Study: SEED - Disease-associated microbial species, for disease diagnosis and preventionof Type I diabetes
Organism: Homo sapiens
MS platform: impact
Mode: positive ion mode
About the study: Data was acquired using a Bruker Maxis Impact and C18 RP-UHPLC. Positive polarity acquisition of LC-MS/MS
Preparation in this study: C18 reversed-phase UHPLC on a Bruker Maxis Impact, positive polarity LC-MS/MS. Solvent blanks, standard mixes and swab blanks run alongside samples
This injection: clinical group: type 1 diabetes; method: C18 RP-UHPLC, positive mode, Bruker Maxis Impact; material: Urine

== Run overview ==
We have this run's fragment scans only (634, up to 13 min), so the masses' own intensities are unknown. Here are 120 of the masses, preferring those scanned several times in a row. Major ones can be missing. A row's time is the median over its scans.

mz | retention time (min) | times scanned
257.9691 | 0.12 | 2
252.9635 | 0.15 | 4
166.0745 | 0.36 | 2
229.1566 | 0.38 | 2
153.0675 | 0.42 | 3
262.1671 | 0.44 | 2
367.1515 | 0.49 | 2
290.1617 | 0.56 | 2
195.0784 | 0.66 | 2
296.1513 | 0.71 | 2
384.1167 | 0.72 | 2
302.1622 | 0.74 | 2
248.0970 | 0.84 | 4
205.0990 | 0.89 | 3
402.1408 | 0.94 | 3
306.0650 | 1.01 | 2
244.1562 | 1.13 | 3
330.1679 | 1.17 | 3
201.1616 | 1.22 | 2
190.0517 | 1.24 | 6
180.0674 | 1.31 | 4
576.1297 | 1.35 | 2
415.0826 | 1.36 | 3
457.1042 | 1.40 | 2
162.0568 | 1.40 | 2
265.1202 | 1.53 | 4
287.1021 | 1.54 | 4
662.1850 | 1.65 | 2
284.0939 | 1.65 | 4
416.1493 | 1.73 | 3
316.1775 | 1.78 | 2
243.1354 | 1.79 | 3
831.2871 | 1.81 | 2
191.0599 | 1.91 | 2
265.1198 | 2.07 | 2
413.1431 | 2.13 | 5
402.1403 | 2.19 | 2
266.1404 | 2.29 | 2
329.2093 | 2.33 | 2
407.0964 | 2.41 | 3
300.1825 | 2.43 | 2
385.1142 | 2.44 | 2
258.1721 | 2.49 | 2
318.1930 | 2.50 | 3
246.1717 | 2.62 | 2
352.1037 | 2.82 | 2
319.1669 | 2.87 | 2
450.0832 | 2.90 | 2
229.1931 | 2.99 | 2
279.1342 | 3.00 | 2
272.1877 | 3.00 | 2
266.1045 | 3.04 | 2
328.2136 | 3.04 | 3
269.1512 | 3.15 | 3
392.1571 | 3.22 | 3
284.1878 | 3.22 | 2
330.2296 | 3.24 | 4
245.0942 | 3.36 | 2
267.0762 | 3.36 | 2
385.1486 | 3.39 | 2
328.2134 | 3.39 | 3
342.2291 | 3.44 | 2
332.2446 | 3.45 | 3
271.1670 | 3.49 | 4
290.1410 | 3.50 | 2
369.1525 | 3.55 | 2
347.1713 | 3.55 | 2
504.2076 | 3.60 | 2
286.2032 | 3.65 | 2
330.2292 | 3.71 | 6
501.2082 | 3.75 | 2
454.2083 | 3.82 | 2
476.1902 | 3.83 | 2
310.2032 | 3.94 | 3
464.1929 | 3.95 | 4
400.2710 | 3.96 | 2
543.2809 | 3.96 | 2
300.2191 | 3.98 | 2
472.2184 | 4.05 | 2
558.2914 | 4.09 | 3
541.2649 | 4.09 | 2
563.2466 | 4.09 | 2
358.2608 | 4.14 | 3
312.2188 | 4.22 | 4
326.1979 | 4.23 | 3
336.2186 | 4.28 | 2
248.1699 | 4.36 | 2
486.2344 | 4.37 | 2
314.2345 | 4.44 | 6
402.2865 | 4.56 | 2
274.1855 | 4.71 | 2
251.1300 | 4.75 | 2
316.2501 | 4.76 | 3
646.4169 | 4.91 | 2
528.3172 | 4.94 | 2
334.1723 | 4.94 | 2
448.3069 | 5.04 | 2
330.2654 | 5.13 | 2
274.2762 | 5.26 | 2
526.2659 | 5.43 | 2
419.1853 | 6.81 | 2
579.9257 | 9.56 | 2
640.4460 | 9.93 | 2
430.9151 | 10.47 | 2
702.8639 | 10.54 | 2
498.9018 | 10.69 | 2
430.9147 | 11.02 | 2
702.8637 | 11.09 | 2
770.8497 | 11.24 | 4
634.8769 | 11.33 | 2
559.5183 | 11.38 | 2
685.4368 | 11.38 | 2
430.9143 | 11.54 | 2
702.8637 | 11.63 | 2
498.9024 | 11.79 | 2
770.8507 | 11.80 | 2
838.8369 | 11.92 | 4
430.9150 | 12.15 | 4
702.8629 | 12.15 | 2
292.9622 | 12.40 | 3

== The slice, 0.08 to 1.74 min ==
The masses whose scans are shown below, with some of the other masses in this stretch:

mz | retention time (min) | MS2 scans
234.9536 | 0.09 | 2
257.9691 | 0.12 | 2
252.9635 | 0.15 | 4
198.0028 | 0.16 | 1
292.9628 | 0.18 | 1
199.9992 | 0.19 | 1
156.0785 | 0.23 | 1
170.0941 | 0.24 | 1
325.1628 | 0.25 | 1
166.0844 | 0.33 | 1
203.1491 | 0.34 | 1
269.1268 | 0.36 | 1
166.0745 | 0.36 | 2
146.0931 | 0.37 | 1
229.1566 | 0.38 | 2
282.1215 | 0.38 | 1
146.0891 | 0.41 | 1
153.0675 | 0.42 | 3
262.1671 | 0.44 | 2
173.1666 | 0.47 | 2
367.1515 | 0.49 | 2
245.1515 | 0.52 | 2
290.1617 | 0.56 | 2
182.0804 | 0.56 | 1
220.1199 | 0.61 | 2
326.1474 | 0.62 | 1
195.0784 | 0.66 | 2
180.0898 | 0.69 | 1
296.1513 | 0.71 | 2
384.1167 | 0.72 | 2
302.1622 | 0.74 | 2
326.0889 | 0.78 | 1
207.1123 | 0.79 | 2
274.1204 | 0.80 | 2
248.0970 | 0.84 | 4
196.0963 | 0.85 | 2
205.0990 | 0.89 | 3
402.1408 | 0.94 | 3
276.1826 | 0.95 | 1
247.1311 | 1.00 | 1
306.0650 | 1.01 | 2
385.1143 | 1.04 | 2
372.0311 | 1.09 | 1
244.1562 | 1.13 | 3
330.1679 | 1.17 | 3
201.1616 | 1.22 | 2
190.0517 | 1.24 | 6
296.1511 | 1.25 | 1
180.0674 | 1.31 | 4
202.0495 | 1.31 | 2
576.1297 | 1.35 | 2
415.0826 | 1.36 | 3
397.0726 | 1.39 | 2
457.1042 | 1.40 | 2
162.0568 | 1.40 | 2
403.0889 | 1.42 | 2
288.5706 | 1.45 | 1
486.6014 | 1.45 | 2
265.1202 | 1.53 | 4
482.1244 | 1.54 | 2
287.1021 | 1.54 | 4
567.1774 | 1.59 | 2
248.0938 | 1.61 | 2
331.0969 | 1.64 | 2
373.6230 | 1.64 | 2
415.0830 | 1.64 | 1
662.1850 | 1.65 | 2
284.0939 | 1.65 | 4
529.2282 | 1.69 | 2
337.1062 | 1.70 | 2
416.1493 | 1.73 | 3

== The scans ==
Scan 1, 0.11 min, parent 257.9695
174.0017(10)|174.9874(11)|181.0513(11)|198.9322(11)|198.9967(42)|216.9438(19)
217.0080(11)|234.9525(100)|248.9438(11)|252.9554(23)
Reads as inorganic or metal-containing ion.

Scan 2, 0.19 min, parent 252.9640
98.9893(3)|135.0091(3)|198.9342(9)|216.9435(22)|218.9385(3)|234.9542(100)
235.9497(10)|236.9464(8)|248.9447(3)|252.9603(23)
Reads as inorganic or metal-containing ion.

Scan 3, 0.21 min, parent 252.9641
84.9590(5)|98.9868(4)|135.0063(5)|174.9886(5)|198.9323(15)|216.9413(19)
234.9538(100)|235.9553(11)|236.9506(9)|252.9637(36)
Reads as inorganic or metal-containing ion.

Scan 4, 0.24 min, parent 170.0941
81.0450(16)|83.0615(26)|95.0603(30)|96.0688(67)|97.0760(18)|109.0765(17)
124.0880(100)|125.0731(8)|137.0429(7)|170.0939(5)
C7H11N3O2, seen as [M+H]+. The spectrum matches 1-Methyl-L-histidine, Cn1cnc(CC(N)C(=O)O)c1 (MSI level 2). Alternative with the same formula: alpha-Methylhistidine (CC(N)(Cc1c[nH]cn1)C(=O)O).
Peak assignments:
  170.0939 precursor
  125.0731 C6H9N2O+ (loss of CH3NO)
  124.0880 C6H10N3+ (loss of CH2O2)
  109.0765 C6H9N2+ (loss of CH3NO2)
  97.0760 C5H9N2+ (loss of C2H3NO2)
  95.0603 C5H7N2+ (loss of C2H5NO2)
  83.0615 C4H7N2+ (loss of C3H5NO2)
  81.0450 C4H5N2+ (loss of C3H7NO2)

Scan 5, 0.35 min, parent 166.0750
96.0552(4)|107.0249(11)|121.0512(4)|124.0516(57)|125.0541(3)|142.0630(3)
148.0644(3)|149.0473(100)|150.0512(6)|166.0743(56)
Tentatively 7-MeG, Cn1cnc2nc(N)nc(O)c21 (C6H7N5O, [M+H]+). Likely class: Imidazopyrimidines.
Chance of each structure for C6H7N5O [M+H]+:
  0.65 7-MeG, Cn1cnc2nc(N)nc(O)c21
  0.06 9-Methylguanine, Cn1cnc2c(O)nc(N)nc21
  0.29 something else
Peak assignments:
  166.0743 precursor
  149.0473 C6H5N4O+ (loss of NH3)
  124.0516 C5H6N3O+ (loss of CH2N2)
  121.0512 C5H5N4+ (loss of CH3NO)
  107.0249 C5H3N2O+ (loss of CH5N3)

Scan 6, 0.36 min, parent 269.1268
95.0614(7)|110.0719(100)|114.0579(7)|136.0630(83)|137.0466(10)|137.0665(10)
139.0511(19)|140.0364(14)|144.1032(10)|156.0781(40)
Tentatively N-Acetyl-L-carnosine, CC(=O)NCCC(=O)NC(Cc1cnc[nH]1)C(=O)O (C11H16N4O4, [M+H]+).
Chance of each structure for C11H16N4O4 [M+H]+:
  0.56 N-Acetyl-L-carnosine, CC(=O)NCCC(=O)NC(Cc1cnc[nH]1)C(=O)O
  0.44 something else
Peak assignments:
  156.0781 C6H10N3O2+
  144.1032 C7H14NO2+
  140.0364 C6H6NO3+
  139.0511 C6H7N2O2+
  137.0466 C5H5N4O+
  136.0630 C4H10NO4+
  110.0719 C5H8N3+
  95.0614 C5H7N2+

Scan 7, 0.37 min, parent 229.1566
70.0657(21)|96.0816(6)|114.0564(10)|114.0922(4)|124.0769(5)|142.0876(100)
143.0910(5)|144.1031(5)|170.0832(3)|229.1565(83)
Tentatively Tmap, CC(C(=O)N1CCCC1C(=O)[O-])[N+](C)(C)C (C11H21N2O3, [M]+).
Chance of each structure:
  0.68 Tmap, CC(C(=O)N1CCCC1C(=O)[O-])[N+](C)(C)C as [M]+
  0.03 C[N+](C)(C)CCC(=O)N1CCCC1C(=O)O as [M]+ (in silico)
  0.29 something else
Peak assignments:
  229.1565 precursor
  144.1031 C7H14NO2+ (loss of C4H7NO)
  142.0876 C7H12NO2+ (loss of C4H9NO)
  124.0769 C7H10NO+
  114.0922 C6H12NO+
  114.0564 C5H8NO2+
  96.0816 C6H10N+
  70.0657 C4H8N+

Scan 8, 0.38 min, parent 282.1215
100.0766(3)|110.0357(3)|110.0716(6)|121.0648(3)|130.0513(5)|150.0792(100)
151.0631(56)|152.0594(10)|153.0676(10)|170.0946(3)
Ion formula C11H16N5O4+; adduct and structure open. Likely class: Purine nucleosides.
Peak assignments:
  151.0631 C6H7N4O+
  150.0792 C6H8N5+
  130.0513 C5H8NO3+
  110.0716 C5H8N3+

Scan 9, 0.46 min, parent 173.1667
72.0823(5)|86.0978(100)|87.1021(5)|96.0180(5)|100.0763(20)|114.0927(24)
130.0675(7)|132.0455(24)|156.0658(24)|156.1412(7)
C9H21N2O+; most likely C9H20N2O as [M+H]+. No structure assigned.
Peak assignments:
  114.0927 C6H12NO+ (loss of C3H9N)
  100.0763 C5H10NO+ (loss of C4H11N)
  86.0978 C5H12N+ (loss of C4H9NO)
  72.0823 C4H10N+

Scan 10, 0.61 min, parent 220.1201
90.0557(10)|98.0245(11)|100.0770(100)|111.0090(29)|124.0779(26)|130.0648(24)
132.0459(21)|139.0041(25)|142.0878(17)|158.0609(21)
Tentatively pantothenic acid, CC(C)(CO)C(O)C(=O)NCCC(=O)O (C9H17NO5, [M+H]+).
Chance of each structure for C9H17NO5 [M+H]+:
  0.55 pantothenic acid, CC(C)(CO)C(O)C(=O)NCCC(=O)O
  0.45 something else
Peak assignments:
  142.0878 C7H12NO2+ (loss of C2H6O3)
  132.0459 C8H6NO+
  124.0779 C7H10NO+
  111.0090 C5H3O3+
  100.0770 C5H10NO+
  98.0245 C4H4NO2+
  90.0557 C3H8NO2+

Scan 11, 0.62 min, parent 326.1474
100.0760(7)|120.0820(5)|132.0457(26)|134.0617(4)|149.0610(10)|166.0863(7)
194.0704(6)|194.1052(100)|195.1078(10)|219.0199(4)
Mass differences fit C5H8O4 to 194.1052. Small ions: 120.0820 C8H10N+. No formula scored well. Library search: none.

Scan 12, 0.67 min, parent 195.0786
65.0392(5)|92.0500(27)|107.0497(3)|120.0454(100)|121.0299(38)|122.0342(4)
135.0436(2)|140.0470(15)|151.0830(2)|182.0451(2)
[M+H]+ of C9H10N2O3, probably 4-Aminohippuric acid, Nc1ccc(C(=O)NCC(=O)O)cc1.
Chance of each structure for C9H10N2O3 [M+H]+:
  0.81 4-Aminohippuric acid, Nc1ccc(C(=O)NCC(=O)O)cc1
  0.19 something else
Peak assignments:
  121.0299 C7H5O2+ (loss of C2H6N2O)
  120.0454 C7H6NO+ (piece *C(=O)c1ccc(N)cc1)
  92.0500 C6H6N+ (piece *c1ccc(N)cc1)
  65.0392 C5H5+

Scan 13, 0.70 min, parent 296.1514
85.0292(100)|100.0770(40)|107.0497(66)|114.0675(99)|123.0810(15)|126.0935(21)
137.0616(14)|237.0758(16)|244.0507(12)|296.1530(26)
C15H22NO5+; most likely C15H21NO5 as [M+H]+. No structure assigned.
Chance of each structure for C15H21NO5 [M+H]+:
  0.45 4-hydroxyphenylacetoylcarnitine, C[N+](C)(C)CC(CC(=O)[O-])OC(=O)Cc1ccc(O)cc1
  0.07 C[N+](C)(C)CC(CC(=O)[O-])OC(=O)Cc1cccc(O)c1 (in silico)
  0.48 something else
Peak assignments:
  296.1530 precursor
  237.0758 C12H13O5+ (loss of C3H9N)
  137.0616 C8H9O2+
  126.0935 C7H12NO+
  123.0810 C8H11O+
  107.0497 C7H7O+
  100.0770 C5H10NO+
  85.0292 C4H5O2+

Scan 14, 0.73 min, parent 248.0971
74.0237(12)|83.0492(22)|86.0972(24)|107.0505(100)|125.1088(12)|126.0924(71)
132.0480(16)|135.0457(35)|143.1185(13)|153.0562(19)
Tentative composition C10H18NO4S+. This scan alone may not settle the call.
Peak assignments:
  153.0562 C8H9O3+
  135.0457 C8H7O2+
  107.0505 C7H7O+
  83.0492 C5H7O+

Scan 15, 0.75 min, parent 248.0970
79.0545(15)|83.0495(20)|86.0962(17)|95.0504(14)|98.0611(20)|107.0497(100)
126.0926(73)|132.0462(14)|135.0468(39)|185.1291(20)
Tentative composition C10H18NO4S+. This scan alone may not settle the call.
Peak assignments:
  107.0497 C7H7O+
  95.0504 C6H7O+
  83.0495 C5H7O+
  79.0545 C6H7+

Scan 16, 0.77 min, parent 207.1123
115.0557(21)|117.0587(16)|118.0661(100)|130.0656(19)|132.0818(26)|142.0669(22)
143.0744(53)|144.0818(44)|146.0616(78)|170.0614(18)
Ion formula C9H16N2NaO2+; adduct and structure open. This ion alone may not settle the call. Much of the strong signal is not assigned to this ion.

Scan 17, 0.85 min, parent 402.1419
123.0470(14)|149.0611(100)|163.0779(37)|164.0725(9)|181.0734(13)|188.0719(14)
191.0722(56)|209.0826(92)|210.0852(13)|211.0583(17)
C17H24NO10+; most likely C17H20O10 as [M+NH4]+. No structure assigned.
Chance of each structure for C17H20O10 [M+NH4]+:
  0.45 O=C1CCC(Cc2cc(O)cc(OC3OC(C(=O)O)C(O)C(O)C3O)c2)O1
  0.55 something else
Peak assignments:
  209.0826 C11H13O4+
  191.0722 C11H11O3+
  188.0719 C11H10NO2+
  181.0734 C6H13O6+
  164.0725 C9H10NO2+
  163.0779 C10H11O2+
  149.0611 C9H9O2+

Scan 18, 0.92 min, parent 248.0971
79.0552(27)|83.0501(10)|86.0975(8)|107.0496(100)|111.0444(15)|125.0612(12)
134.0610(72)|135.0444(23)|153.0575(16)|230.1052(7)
Tentative composition C10H18NO4S+.
Peak assignments:
  135.0444 C8H7O2+
  125.0612 C7H9O2+
  111.0444 C6H7O2+
  107.0496 C7H7O+
  83.0501 C5H7O+
  79.0552 C6H7+

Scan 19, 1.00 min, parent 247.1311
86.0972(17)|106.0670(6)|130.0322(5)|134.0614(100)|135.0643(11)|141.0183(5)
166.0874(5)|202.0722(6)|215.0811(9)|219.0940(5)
C10H19N2O5+; most likely C10H18N2O5 as [M+H]+. No structure assigned.
Peak assignments:
  202.0722 C8H12NO5+ (loss of C2H7N)
  166.0874 C9H12NO2+
  134.0614 C8H8NO+
  106.0670 C7H8N+
  86.0972 C5H12N+

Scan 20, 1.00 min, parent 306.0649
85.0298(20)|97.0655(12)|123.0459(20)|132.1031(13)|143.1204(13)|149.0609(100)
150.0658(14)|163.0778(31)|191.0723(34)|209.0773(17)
Small ions: 85.0298 C4H5O2+. No formula scored well. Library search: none.

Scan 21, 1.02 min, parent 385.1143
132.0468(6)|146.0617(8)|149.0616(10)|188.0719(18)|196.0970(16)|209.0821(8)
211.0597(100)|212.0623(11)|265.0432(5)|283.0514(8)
Ion formula C17H21O10+; adduct and structure open. This ion alone may not settle the call.

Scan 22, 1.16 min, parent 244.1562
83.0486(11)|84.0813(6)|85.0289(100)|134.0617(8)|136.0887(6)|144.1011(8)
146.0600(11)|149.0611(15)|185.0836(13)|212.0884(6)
Ion formula C12H22NO4+; adduct and structure open.
Peak assignments:
  185.0836 C9H13O4+ (loss of C3H9N)
  149.0611 C9H9O2+
  146.0600 C9H8NO+
  134.0617 C8H8NO+
  85.0289 C4H5O2+
  84.0813 C5H10N+
  83.0486 C5H7O+

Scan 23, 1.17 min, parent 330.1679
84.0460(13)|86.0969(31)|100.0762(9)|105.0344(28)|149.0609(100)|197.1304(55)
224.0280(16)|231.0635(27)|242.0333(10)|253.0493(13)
Small ions: 86.0969 C5H12N+, 84.0460 C4H6NO+. Possible markers: 86.0969 (leucine or isoleucine immonium). No formula scored well. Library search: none.

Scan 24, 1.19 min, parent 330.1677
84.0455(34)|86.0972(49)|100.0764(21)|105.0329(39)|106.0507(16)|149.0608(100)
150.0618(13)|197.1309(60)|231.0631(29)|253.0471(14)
Small ions: 106.0507 C3H8NO3+, 86.0972 C5H12N+, 84.0455 C4H6NO+. Possible markers: 86.0972 (leucine or isoleucine immonium), 84.0455 (glutamate or glutamine fragment). No formula scored well. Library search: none.

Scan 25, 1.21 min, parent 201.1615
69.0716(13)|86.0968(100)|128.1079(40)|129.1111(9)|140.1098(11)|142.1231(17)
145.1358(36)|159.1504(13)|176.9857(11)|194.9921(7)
C10H20N2O2, [M+H]+: CCC(=O)NCCCCCNC(C)=O or an isomer (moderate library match).
Peak assignments:
  159.1504 C8H19N2O+ (loss of C2H2O)
  145.1358 C7H17N2O+ (loss of C3H4O)
  142.1231 C8H16NO+ (loss of C2H5NO)
  128.1079 C7H14NO+ (loss of C3H7NO)
  86.0968 C5H12N+
  69.0716 C5H9+

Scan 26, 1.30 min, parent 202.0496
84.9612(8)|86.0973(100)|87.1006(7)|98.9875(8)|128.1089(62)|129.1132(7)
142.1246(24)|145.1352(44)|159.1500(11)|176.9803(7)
Ion formula C9H9NNaO3+; adduct and structure open. This ion alone may not settle the call. Much of the strong signal is not assigned to this ion.

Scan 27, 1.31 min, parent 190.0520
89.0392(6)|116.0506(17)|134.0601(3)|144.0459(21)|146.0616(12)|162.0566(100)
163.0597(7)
[M+H]+ of C10H7NO3, probably Kynurenic acid, O=C(O)c1cc(=O)c2ccccc2[nH]1. Likely class: Quinolines and derivatives.
Chance of each structure for C10H7NO3 [M+H]+:
  0.79 Kynurenic acid, O=C(O)c1cc(=O)c2ccccc2[nH]1
  0.05 8-hydroxy-2-quinolinecarboxylic acid, O=C(O)c1ccc2cccc(O)c2n1
  0.16 something else
Peak assignments:
  162.0566 C9H8NO2+ (loss of CO)
  146.0616 C9H8NO+ (loss of CO2)
  144.0459 C9H6NO+ (loss of CH2O2)
  116.0506 C8H6N+ (loss of C2H2O3)
  89.0392 C7H5+

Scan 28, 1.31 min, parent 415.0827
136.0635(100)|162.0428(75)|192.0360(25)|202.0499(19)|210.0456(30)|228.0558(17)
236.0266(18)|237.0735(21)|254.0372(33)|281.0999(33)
Candidate ion formulas, none certain: C16H19N2O9S+ 0.35. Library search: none.

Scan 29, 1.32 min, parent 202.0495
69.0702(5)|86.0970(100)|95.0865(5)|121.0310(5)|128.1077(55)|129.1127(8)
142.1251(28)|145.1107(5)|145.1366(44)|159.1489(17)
Ion formula C9H9NNaO3+; adduct and structure open. This ion alone may not settle the call. Much of the strong signal is not assigned to this ion.

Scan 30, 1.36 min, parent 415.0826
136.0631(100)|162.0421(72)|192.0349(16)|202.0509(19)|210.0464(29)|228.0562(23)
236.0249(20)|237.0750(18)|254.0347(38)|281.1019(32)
Candidate ion formulas, none certain: C16H19N2O9S+ 0.44. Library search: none.

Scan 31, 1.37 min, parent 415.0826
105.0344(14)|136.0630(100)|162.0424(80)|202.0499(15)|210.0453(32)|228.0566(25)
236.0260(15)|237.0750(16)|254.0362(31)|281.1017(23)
Candidate ion formulas, none certain: C16H19N2O9S+ 0.40. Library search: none.

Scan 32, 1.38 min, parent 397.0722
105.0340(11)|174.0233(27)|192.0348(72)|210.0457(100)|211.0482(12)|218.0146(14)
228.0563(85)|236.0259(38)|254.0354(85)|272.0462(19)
Candidate ion formulas, none certain: C16H17N2O8S+ 0.36. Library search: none.

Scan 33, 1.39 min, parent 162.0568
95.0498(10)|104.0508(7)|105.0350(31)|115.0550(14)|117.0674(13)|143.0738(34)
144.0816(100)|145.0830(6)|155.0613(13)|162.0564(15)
Ion formula C9H8NO2+; adduct and structure open. This scan alone may not settle the call. Much of the strong signal is not assigned to this ion.

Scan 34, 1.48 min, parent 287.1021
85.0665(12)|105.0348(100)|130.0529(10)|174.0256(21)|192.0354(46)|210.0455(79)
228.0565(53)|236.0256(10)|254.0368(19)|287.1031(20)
C13H16N2O4, seen as [M+Na]+; assigned to Phenylacetylglutamine, NC(=O)CCC(NC(=O)Cc1ccccc1)C(=O)O. Much of the strong signal is not assigned to this ion.

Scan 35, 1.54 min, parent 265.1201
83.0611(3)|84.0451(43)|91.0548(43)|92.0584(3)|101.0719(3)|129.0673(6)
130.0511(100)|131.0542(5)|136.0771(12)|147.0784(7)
Elutes with scan 34, and the two masses fit one molecule, C13H16N2O4, as [M+Na]+ there and [M+H]+ here. [M+H]+ of Phenylacetylglutamine (C13H16N2O4); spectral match. c1ccccc1CC(=O)NC(CCC(N)=O)C(=O)O.
Peak assignments:
  147.0784 C5H11N2O3+ (piece *NC(CCC(N)=O)C(=O)O)
  136.0771 C8H10NO+ (piece *NC(=O)Cc1ccccc1)
  130.0511 C5H8NO3+ (piece *C(CCC(N)=O)C(=O)O)
  129.0673 C5H9N2O2+
  101.0719 C4H9N2O+
  91.0548 C7H7+ benzyl/tropylium
  84.0451 C4H6NO+
  83.0611 C4H7N2+

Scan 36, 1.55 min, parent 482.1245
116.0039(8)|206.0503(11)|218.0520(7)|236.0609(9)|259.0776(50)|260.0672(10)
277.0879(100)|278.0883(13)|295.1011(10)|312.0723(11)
Candidate ion formulas, none certain: C21H25NO10P+ 0.31. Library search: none.

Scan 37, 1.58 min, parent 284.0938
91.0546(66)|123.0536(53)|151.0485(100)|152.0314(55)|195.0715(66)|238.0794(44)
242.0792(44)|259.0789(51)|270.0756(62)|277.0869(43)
No formula scored well. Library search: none.

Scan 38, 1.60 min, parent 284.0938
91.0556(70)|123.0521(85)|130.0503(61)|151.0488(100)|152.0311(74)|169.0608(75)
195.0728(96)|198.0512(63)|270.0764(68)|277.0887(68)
Small ions: 91.0556 C7H7+. Possible markers: 91.0556 (benzyl or tropylium). No formula scored well. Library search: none.

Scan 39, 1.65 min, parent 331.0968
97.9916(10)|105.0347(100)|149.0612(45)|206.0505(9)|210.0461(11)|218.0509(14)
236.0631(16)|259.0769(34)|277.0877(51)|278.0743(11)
Reads as calcium adduct ion (CaC12H21NO7+).

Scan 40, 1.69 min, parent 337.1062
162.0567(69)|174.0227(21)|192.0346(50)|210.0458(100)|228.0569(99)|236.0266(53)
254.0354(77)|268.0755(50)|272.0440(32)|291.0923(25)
Tentative composition C15H22KO6+. This ion alone may not settle the call.

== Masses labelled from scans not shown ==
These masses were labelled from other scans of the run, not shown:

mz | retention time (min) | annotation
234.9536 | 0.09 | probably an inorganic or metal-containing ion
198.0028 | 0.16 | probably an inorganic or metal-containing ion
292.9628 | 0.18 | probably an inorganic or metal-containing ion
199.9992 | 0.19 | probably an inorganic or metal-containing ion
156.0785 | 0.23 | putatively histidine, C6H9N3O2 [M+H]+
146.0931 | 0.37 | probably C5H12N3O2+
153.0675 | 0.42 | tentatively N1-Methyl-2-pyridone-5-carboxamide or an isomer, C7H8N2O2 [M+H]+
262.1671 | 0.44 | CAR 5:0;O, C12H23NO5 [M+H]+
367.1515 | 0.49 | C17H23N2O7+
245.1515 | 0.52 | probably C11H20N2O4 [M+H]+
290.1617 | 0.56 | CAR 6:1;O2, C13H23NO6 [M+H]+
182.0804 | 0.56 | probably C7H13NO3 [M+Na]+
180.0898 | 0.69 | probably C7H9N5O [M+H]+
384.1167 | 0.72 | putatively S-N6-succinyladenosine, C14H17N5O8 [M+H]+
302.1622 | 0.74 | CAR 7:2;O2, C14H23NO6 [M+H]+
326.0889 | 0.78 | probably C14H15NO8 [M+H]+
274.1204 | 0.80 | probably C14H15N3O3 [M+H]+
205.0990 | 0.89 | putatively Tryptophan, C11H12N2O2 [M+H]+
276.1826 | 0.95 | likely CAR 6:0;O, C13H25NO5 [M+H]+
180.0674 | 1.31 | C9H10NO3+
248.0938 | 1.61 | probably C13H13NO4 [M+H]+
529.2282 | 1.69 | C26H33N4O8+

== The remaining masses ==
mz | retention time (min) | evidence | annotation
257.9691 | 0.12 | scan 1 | probably an inorganic or metal-containing ion
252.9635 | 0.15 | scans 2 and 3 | probably an inorganic or metal-containing ion
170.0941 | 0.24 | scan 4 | putatively 1-Methyl-L-histidine or an isomer, C7H11N3O2 [M+H]+
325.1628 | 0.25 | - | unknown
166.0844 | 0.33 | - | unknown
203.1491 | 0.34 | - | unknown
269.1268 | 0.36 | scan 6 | tentatively N-Acetyl-L-carnosine, C11H16N4O4 [M+H]+
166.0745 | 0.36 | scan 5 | tentatively 7-MeG, C6H7N5O [M+H]+
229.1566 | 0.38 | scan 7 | tentatively Tmap, C11H21N2O3 [M]+
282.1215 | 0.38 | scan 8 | C11H16N5O4+
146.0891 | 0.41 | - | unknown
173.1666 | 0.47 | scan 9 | probably C9H20N2O [M+H]+
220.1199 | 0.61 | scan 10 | tentatively pantothenic acid, C9H17NO5 [M+H]+
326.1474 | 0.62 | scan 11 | unknown
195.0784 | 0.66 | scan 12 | likely 4-Aminohippuric acid, C9H10N2O3 [M+H]+
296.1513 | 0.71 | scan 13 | probably C15H21NO5 [M+H]+
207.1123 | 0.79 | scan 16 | probably C9H16N2NaO2+ (the spectrum may be mixed)
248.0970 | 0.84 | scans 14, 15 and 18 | tentatively C10H18NO4S+
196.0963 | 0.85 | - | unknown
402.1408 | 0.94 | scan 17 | probably C17H20O10 [M+NH4]+
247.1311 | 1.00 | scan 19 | probably C10H18N2O5 [M+H]+
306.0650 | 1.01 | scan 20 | unknown
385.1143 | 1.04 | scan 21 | probably C17H21O10+
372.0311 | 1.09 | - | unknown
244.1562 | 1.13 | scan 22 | C12H22NO4+
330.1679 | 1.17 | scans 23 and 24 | unknown
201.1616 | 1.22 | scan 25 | tentatively CCC(=O)NCCCCCNC(C)=O or an isomer, C10H20N2O2 [M+H]+
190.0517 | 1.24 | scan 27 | likely Kynurenic acid, C10H7NO3 [M+H]+
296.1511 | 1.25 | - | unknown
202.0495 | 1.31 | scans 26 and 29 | probably C9H9NNaO3+ (the spectrum may be mixed)
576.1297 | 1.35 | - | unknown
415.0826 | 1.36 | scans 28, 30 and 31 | unknown
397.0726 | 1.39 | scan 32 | unknown
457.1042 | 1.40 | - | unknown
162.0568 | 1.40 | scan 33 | probably C9H8NO2+ (the spectrum may be mixed)
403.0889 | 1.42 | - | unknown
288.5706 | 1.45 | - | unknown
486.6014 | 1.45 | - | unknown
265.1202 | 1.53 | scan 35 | putatively Phenylacetylglutamine, C13H16N2O4 [M+H]+
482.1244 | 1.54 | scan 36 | unknown
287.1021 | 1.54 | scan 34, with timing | probably [M+Na]+ of the molecule that gives 265.1202 (putatively Phenylacetylglutamine)
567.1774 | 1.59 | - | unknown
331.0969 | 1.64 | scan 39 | probably a calcium adduct ion
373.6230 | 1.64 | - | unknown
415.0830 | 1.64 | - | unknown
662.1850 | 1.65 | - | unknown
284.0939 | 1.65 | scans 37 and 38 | unknown
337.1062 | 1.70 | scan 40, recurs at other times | tentatively C15H22KO6+ (perhaps background, or a peak's tail)
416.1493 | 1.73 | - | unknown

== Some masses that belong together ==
- At 1.53 min, 2 masses probably come from one molecule, putatively Phenylacetylglutamine (C13H16N2O4): 265.1202 [M+H]+ and 287.1021 [M+Na]+.